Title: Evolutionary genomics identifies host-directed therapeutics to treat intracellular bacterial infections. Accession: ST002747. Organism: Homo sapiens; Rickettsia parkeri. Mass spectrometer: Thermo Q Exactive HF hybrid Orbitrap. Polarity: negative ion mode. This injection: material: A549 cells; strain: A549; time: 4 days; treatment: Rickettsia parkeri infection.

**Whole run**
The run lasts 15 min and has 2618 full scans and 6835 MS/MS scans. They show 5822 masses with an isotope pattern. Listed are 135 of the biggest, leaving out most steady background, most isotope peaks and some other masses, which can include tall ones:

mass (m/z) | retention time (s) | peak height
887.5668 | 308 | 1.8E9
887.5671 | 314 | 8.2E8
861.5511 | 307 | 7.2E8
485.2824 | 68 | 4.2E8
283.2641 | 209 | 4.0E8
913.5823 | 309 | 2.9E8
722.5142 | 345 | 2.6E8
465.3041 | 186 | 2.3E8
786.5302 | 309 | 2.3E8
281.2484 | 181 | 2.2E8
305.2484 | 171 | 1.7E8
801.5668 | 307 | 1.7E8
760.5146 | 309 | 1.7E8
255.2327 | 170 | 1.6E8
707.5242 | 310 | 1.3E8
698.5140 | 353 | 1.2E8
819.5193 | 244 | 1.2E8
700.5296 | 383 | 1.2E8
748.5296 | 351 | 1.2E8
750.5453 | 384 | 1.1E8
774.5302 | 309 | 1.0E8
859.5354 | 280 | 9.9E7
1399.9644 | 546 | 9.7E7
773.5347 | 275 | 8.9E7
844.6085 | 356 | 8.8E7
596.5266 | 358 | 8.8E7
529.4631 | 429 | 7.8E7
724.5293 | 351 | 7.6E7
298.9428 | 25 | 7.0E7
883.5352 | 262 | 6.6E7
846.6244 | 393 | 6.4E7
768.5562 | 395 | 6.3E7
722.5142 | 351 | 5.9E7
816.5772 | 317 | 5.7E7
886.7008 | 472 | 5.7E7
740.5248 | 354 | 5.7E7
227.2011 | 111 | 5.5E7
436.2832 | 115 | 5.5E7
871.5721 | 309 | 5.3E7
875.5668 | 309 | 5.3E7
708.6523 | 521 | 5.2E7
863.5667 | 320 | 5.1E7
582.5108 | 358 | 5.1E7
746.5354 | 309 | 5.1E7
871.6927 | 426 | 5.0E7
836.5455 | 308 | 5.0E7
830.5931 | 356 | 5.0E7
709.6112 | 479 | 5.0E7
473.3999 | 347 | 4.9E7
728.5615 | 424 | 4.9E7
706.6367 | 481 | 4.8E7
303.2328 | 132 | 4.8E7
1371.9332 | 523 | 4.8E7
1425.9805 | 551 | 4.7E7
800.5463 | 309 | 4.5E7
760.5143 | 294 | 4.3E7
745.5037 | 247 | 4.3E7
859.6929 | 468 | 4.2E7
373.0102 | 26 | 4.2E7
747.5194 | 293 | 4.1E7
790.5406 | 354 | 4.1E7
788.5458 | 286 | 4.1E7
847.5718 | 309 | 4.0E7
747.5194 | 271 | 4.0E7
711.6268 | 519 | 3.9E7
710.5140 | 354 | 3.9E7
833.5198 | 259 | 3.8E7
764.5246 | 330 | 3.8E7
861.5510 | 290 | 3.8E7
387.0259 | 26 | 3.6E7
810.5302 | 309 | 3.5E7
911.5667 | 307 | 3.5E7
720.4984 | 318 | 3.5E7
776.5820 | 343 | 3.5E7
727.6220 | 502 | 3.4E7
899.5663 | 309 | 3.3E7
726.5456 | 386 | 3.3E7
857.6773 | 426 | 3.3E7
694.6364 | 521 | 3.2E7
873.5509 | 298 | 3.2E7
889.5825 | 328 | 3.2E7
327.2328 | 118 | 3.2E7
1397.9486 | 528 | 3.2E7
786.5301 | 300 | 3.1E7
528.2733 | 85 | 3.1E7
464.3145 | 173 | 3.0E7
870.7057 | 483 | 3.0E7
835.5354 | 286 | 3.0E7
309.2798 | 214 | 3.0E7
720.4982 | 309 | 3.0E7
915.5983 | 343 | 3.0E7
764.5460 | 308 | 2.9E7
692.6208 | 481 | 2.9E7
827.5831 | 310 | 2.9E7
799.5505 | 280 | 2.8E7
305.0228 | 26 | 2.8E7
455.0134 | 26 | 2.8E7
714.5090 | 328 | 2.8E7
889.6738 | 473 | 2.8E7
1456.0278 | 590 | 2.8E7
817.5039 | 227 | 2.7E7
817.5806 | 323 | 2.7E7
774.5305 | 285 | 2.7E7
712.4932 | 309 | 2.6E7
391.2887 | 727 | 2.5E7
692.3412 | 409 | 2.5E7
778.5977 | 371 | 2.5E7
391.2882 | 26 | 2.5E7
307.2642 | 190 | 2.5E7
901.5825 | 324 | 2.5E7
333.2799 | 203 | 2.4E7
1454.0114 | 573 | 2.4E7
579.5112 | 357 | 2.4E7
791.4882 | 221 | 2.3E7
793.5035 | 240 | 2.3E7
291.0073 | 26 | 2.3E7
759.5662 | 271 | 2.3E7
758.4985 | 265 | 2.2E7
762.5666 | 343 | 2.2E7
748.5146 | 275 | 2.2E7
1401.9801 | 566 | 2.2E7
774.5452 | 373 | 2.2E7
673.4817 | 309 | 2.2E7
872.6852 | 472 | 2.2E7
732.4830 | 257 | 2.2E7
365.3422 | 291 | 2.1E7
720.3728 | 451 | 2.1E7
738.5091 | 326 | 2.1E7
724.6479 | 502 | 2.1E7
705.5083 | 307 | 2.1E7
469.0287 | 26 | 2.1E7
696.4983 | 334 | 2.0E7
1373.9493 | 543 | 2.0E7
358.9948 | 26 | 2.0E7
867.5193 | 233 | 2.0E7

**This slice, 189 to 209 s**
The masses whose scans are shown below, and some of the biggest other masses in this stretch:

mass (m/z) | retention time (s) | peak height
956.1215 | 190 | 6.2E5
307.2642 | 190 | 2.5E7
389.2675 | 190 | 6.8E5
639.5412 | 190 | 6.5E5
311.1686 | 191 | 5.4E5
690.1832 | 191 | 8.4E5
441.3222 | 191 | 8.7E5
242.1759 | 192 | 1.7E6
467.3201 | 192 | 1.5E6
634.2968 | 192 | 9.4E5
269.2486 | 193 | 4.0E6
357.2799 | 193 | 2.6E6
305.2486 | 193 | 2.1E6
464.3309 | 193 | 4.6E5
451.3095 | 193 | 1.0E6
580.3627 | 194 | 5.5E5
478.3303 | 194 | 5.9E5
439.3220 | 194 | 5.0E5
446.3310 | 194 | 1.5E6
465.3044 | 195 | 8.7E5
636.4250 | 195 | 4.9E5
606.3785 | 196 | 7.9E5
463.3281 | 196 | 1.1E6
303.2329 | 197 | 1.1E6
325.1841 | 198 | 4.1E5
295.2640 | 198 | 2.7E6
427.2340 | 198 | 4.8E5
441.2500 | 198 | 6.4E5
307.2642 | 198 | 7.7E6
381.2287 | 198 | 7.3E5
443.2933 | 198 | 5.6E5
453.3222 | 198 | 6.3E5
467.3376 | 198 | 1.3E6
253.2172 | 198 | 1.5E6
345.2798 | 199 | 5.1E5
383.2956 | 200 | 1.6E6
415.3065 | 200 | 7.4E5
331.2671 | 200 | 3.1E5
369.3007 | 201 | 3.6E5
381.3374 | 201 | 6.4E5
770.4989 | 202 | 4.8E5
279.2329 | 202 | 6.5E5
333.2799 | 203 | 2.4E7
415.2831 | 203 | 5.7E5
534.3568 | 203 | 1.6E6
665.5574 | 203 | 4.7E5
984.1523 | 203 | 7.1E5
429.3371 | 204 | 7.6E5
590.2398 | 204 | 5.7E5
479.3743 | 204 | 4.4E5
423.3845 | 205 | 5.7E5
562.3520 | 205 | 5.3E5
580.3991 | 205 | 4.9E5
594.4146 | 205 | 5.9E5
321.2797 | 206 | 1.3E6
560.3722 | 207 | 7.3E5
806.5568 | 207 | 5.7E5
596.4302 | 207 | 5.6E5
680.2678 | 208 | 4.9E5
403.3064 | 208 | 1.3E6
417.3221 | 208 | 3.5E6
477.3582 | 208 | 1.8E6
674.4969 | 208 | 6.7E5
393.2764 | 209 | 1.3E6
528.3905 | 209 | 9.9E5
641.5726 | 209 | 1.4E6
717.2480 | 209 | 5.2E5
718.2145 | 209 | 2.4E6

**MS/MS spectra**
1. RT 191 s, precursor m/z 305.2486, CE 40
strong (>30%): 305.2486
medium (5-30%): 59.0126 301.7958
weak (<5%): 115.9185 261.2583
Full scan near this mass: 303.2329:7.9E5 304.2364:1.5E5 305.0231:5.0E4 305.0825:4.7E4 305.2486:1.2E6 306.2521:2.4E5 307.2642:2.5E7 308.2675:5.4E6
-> Best ion formula, uncertain: C20H33O2-. This scan alone may not settle the call.

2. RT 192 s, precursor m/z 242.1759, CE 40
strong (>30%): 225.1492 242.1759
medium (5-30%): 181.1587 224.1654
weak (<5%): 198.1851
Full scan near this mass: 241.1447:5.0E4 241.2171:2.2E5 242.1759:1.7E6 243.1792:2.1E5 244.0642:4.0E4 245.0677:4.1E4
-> C13H24NO3-; most likely C13H25NO3 as [M-H]-. No structure assigned. Likely class: Fatty Acyls.
Ranked candidates for C13H25NO3 [M-H]-:
  13-amino-13-oxotridecanoic acid, NC(=O)CCCCCCCCCCCC(=O)O (in silico) (0.17)
  not listed (0.83)
Fragment ions:
  181.1587: C12H21O- (CH3NO2 lost)
  198.1851: C12H24NO- (CO2 lost)
  224.1654: C13H22NO2- (H2O lost)
  225.1492: C13H21O3- (NH3 lost)
  242.1759: C13H24NO3- (precursor)

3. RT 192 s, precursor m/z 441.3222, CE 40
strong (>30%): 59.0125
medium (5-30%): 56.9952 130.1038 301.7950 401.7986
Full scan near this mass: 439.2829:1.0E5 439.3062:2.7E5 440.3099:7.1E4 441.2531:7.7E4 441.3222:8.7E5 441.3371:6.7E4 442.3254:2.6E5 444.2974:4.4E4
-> Best ion formula, uncertain: C25H45O6-. This scan alone may not settle the call.

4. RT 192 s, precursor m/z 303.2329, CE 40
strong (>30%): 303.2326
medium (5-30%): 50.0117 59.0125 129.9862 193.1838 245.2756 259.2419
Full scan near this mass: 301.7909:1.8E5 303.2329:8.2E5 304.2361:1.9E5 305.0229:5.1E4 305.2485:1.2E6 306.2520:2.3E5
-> Best ion formula, uncertain: C20H31O2-. This scan alone may not settle the call.

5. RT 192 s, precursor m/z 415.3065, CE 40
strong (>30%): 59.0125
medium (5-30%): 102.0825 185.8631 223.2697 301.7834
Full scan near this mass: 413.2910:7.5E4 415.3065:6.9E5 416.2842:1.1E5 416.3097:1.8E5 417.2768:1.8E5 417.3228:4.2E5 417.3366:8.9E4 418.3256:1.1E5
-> Best ion formula, uncertain: C23H43O6-. This scan alone may not settle the call.

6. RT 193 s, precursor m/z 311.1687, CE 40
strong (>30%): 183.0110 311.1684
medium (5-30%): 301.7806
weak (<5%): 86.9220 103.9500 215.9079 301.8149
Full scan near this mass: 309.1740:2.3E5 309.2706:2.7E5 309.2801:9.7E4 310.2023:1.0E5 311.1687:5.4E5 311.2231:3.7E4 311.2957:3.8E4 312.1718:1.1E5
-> C17H27O3S-; most likely C17H28O3S as [M-H]-. No structure assigned. Likely class: Benzene and substituted derivatives. This scan alone may not settle the call.
Ranked candidates for C17H28O3S [M-H]-:
  4-undecan-3-ylbenzenesulfonic acid, CCCCCCCCC(CC)c1ccc(S(=O)(=O)O)cc1 (0.12)
  4-undecan-6-ylbenzenesulfonic acid, CCCCCC(CCCCC)c1ccc(S(=O)(=O)O)cc1 (0.10)
  C11-LAS, CCCCCCC(CCCC)c1ccc(S(=O)(=O)O)cc1 (0.06)
  4-undecan-2-ylbenzenesulfonic acid, CCCCCCCCCC(C)c1ccc(S(=O)(=O)O)cc1 (0.06)
  not listed (0.66)
Fragment ions:
  183.0110: C8H7O3S-
  311.1684: C17H27O3S- (precursor)

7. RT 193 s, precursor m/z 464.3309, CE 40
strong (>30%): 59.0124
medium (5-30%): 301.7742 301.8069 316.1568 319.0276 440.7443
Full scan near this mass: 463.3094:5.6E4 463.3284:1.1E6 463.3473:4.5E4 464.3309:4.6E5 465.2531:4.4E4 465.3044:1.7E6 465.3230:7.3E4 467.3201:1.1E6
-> Best ion formula, uncertain: C24H47O8-. What was isolated is the M+1 isotope of that ion.

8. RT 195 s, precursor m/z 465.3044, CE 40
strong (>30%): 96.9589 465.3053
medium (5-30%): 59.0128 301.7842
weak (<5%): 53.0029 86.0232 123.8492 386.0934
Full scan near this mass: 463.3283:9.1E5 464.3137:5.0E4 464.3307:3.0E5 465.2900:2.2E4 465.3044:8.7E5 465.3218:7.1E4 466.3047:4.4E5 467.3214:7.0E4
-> Best ion formula, uncertain: C27H45O4S-.

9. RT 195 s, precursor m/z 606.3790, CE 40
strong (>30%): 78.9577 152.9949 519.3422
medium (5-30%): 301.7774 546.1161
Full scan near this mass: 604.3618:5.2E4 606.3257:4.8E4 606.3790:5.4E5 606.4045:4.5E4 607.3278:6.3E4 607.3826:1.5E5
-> Lipid LPS 24:1 (C30H58NO9P, [M-H]-); chains and positions are not fixed.

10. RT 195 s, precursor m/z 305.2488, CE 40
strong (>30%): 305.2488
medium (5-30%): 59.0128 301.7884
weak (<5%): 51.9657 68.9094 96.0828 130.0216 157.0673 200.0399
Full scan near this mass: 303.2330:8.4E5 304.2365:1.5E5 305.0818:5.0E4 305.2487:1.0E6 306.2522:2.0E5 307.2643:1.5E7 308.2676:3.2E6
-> Best ion formula, uncertain: C20H33O2-. This scan alone may not settle the call.

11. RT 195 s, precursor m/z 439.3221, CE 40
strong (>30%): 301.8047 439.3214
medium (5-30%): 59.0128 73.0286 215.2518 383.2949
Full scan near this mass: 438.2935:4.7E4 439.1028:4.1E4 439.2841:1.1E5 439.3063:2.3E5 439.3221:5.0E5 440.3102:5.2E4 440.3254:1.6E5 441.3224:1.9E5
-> Best ion formula, uncertain: C29H43O3-.

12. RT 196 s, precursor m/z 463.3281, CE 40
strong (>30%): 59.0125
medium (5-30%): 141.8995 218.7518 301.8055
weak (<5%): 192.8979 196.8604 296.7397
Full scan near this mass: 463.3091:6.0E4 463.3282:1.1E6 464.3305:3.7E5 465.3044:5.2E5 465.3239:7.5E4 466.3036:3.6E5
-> Best ion formula, uncertain: C24H47O8-. This scan alone may not settle the call.

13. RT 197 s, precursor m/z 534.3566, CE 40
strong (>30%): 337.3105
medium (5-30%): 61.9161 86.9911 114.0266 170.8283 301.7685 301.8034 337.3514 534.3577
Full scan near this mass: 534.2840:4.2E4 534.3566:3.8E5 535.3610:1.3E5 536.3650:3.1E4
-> Best ion formula, uncertain: C27H53NO7P-. Likely class: Glycerophospholipids. This scan alone may not settle the call.
Fragment ions:
  337.3105: C22H41O2-
  534.3577: C27H53NO7P- (precursor)

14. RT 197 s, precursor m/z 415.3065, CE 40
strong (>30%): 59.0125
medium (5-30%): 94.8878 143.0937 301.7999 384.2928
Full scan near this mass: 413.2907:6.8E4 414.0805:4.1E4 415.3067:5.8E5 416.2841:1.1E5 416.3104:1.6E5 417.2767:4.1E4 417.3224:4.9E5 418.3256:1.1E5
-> Best ion formula, uncertain: C23H43O6-. This scan alone may not settle the call.

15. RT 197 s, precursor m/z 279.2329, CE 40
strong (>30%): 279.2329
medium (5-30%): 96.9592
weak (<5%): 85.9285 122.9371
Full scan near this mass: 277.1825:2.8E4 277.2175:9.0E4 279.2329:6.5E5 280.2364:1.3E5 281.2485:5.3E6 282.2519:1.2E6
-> The ion is C18H31O2-. This scan alone may not settle the call.

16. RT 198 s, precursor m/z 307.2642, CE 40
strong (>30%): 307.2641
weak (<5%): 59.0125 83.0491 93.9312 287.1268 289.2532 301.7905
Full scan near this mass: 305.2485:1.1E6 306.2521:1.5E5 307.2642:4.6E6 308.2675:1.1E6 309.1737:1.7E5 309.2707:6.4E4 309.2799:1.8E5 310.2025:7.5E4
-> The ion is C20H35O2-. This scan alone may not settle the call.

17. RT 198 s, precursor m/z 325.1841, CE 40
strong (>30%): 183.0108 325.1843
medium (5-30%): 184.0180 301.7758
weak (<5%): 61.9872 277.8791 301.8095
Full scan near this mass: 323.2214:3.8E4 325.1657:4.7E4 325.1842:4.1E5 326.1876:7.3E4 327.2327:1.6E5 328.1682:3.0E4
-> The ion is C18H29O3S-. This scan alone may not settle the call.

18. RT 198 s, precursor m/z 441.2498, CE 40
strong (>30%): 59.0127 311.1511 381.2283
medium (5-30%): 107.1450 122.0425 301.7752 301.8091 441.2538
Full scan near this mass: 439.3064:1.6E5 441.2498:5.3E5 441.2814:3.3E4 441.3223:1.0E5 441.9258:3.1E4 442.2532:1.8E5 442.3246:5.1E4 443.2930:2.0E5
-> Best ion formula, uncertain: C23H37O8-. This ion alone may not settle the call.

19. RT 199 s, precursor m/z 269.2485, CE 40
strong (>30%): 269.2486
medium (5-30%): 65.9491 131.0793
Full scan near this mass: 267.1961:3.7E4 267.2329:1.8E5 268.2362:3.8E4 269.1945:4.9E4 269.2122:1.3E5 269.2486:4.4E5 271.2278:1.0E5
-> Best ion formula, uncertain: C17H33O2-. This scan alone may not settle the call.

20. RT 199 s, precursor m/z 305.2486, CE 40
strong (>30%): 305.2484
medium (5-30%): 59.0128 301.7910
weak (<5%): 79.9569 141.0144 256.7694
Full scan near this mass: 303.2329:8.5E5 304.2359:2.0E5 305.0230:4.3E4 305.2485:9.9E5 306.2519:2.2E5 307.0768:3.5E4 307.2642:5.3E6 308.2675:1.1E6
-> Best ion formula, uncertain: C20H33O2-. This scan alone may not settle the call.

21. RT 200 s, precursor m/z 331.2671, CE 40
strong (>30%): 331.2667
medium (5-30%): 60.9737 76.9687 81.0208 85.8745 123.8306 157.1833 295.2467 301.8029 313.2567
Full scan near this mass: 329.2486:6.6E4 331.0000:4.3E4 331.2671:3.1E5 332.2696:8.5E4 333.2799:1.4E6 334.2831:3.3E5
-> Best ion formula, uncertain: C19H37O4-. What was isolated is the M+2 isotope of that ion.

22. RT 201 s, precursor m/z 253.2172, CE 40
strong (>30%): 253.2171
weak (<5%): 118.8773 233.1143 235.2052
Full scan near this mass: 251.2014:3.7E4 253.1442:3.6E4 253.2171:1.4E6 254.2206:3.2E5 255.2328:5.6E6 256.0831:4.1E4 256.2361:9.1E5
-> Best ion formula, uncertain: C16H29O2-. This scan alone may not settle the call.

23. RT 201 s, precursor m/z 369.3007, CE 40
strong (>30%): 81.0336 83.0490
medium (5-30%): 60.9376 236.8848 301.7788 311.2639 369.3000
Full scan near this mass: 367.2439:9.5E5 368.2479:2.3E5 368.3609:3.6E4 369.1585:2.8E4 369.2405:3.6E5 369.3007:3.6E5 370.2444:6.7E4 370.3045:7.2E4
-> The ion is C22H41O4-. This scan alone may not settle the call. The spectrum may be mixed.

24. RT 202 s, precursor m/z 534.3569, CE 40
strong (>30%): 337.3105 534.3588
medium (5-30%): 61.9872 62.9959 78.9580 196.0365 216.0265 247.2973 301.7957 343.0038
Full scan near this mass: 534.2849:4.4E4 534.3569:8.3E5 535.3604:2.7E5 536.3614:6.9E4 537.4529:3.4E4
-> LPE 22:1, C27H54NO7P, [M-H]-; lysophosphatidylethanolamine by its class-specific fragments.
Fragment ions:
  78.9580: O3P-
  337.3105: C22H41O2-
  534.3588: C27H53NO7P- (precursor)

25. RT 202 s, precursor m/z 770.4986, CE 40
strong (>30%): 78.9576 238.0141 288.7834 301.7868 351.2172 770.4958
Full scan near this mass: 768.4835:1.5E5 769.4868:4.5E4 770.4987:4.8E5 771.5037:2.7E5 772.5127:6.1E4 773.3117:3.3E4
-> Best ion formula, uncertain: C41H73NO10P-. This scan alone may not settle the call.

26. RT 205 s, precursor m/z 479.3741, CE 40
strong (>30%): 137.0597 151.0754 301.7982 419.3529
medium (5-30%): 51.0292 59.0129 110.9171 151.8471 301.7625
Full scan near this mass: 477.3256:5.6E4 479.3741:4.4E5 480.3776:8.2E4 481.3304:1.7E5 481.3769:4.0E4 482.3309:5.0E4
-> Best ion formula, uncertain: C29H51O5-. This scan alone may not settle the call. Much of the strong signal is not assigned to this ion.

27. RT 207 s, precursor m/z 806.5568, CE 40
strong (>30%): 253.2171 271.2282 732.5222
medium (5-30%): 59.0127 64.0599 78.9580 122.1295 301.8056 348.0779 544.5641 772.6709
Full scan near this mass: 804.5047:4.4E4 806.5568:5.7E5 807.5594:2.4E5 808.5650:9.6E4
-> A weak lead: PC 32:1;O, C40H78NO9P, [M+CH3COO]-.
Fragment ions:
  78.9580: O3P-
  253.2171: C16H29O2-
  271.2282: C16H31O3-

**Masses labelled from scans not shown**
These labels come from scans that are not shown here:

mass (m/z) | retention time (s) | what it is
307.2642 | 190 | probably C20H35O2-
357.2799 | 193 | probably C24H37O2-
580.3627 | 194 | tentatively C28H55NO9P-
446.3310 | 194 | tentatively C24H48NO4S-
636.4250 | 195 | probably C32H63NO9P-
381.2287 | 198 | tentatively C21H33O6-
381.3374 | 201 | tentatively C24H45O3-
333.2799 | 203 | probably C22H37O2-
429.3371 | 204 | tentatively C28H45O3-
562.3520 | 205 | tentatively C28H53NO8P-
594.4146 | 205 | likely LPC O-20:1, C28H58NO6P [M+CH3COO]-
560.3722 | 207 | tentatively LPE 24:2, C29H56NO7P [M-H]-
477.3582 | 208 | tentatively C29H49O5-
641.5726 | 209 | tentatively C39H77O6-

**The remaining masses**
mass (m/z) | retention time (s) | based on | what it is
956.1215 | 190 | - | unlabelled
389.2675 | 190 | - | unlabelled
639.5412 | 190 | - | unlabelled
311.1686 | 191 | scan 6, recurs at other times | probably C17H28O3S [M-H]- (perhaps background, or a peak's tail)
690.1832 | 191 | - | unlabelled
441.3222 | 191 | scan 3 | tentatively C25H45O6-
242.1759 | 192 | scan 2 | probably C13H25NO3 [M-H]-
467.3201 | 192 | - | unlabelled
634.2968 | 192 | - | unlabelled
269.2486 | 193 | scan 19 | tentatively C17H33O2-
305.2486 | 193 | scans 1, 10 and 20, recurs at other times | tentatively C20H33O2- (perhaps background, or a peak's tail)
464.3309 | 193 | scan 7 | perhaps an isotope peak of C24H47O8-
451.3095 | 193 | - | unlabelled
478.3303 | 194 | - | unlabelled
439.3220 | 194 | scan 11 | tentatively C29H43O3-
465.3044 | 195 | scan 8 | tentatively C27H45O4S-
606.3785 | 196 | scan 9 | likely LPS 24:1, C30H58NO9P [M-H]-
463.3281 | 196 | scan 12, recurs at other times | tentatively C24H47O8- (perhaps background, or a peak's tail)
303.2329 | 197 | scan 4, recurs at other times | tentatively C20H31O2- (perhaps background, or a peak's tail)
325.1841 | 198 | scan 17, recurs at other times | probably C18H29O3S- (perhaps background, or a peak's tail)
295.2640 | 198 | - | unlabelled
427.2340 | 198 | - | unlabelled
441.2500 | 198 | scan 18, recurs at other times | tentatively C23H37O8- (perhaps background, or a peak's tail)
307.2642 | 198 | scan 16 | probably C20H35O2-
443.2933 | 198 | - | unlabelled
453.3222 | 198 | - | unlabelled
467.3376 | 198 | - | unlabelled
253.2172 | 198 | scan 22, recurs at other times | tentatively C16H29O2- (perhaps background, or a peak's tail)
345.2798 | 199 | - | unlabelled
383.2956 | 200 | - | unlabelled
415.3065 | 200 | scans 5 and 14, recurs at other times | tentatively C23H43O6- (perhaps background, or a peak's tail)
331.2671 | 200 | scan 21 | perhaps an isotope peak of C19H37O4-
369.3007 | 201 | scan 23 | probably C22H41O4- (the spectrum may be mixed)
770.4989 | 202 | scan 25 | tentatively C41H73NO10P-
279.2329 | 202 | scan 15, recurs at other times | probably C18H31O2- (perhaps background, or a peak's tail)
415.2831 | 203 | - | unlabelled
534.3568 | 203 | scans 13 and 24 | LPE 22:1, C27H54NO7P [M-H]-
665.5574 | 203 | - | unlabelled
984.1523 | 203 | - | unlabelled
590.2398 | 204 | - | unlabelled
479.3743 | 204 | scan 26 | tentatively C29H51O5- (the spectrum may be mixed)
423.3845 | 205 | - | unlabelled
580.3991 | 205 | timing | probably [M+HCOO]- of the molecule that gives 594.4146 (likely LPC O-20:1)
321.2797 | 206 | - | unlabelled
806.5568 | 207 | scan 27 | tentatively PC 32:1;O, C40H78NO9P [M+CH3COO]-
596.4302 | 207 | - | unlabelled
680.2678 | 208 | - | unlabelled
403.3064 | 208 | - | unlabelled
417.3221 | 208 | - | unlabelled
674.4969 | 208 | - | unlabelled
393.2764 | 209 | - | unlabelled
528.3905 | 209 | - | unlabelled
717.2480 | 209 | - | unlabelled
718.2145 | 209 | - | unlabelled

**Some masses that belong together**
- At 205 s, 2 masses probably come from one molecule, likely LPC O-20:1 (C28H58NO6P): 594.4146 [M+CH3COO]- and 580.3991 [M+HCOO]-.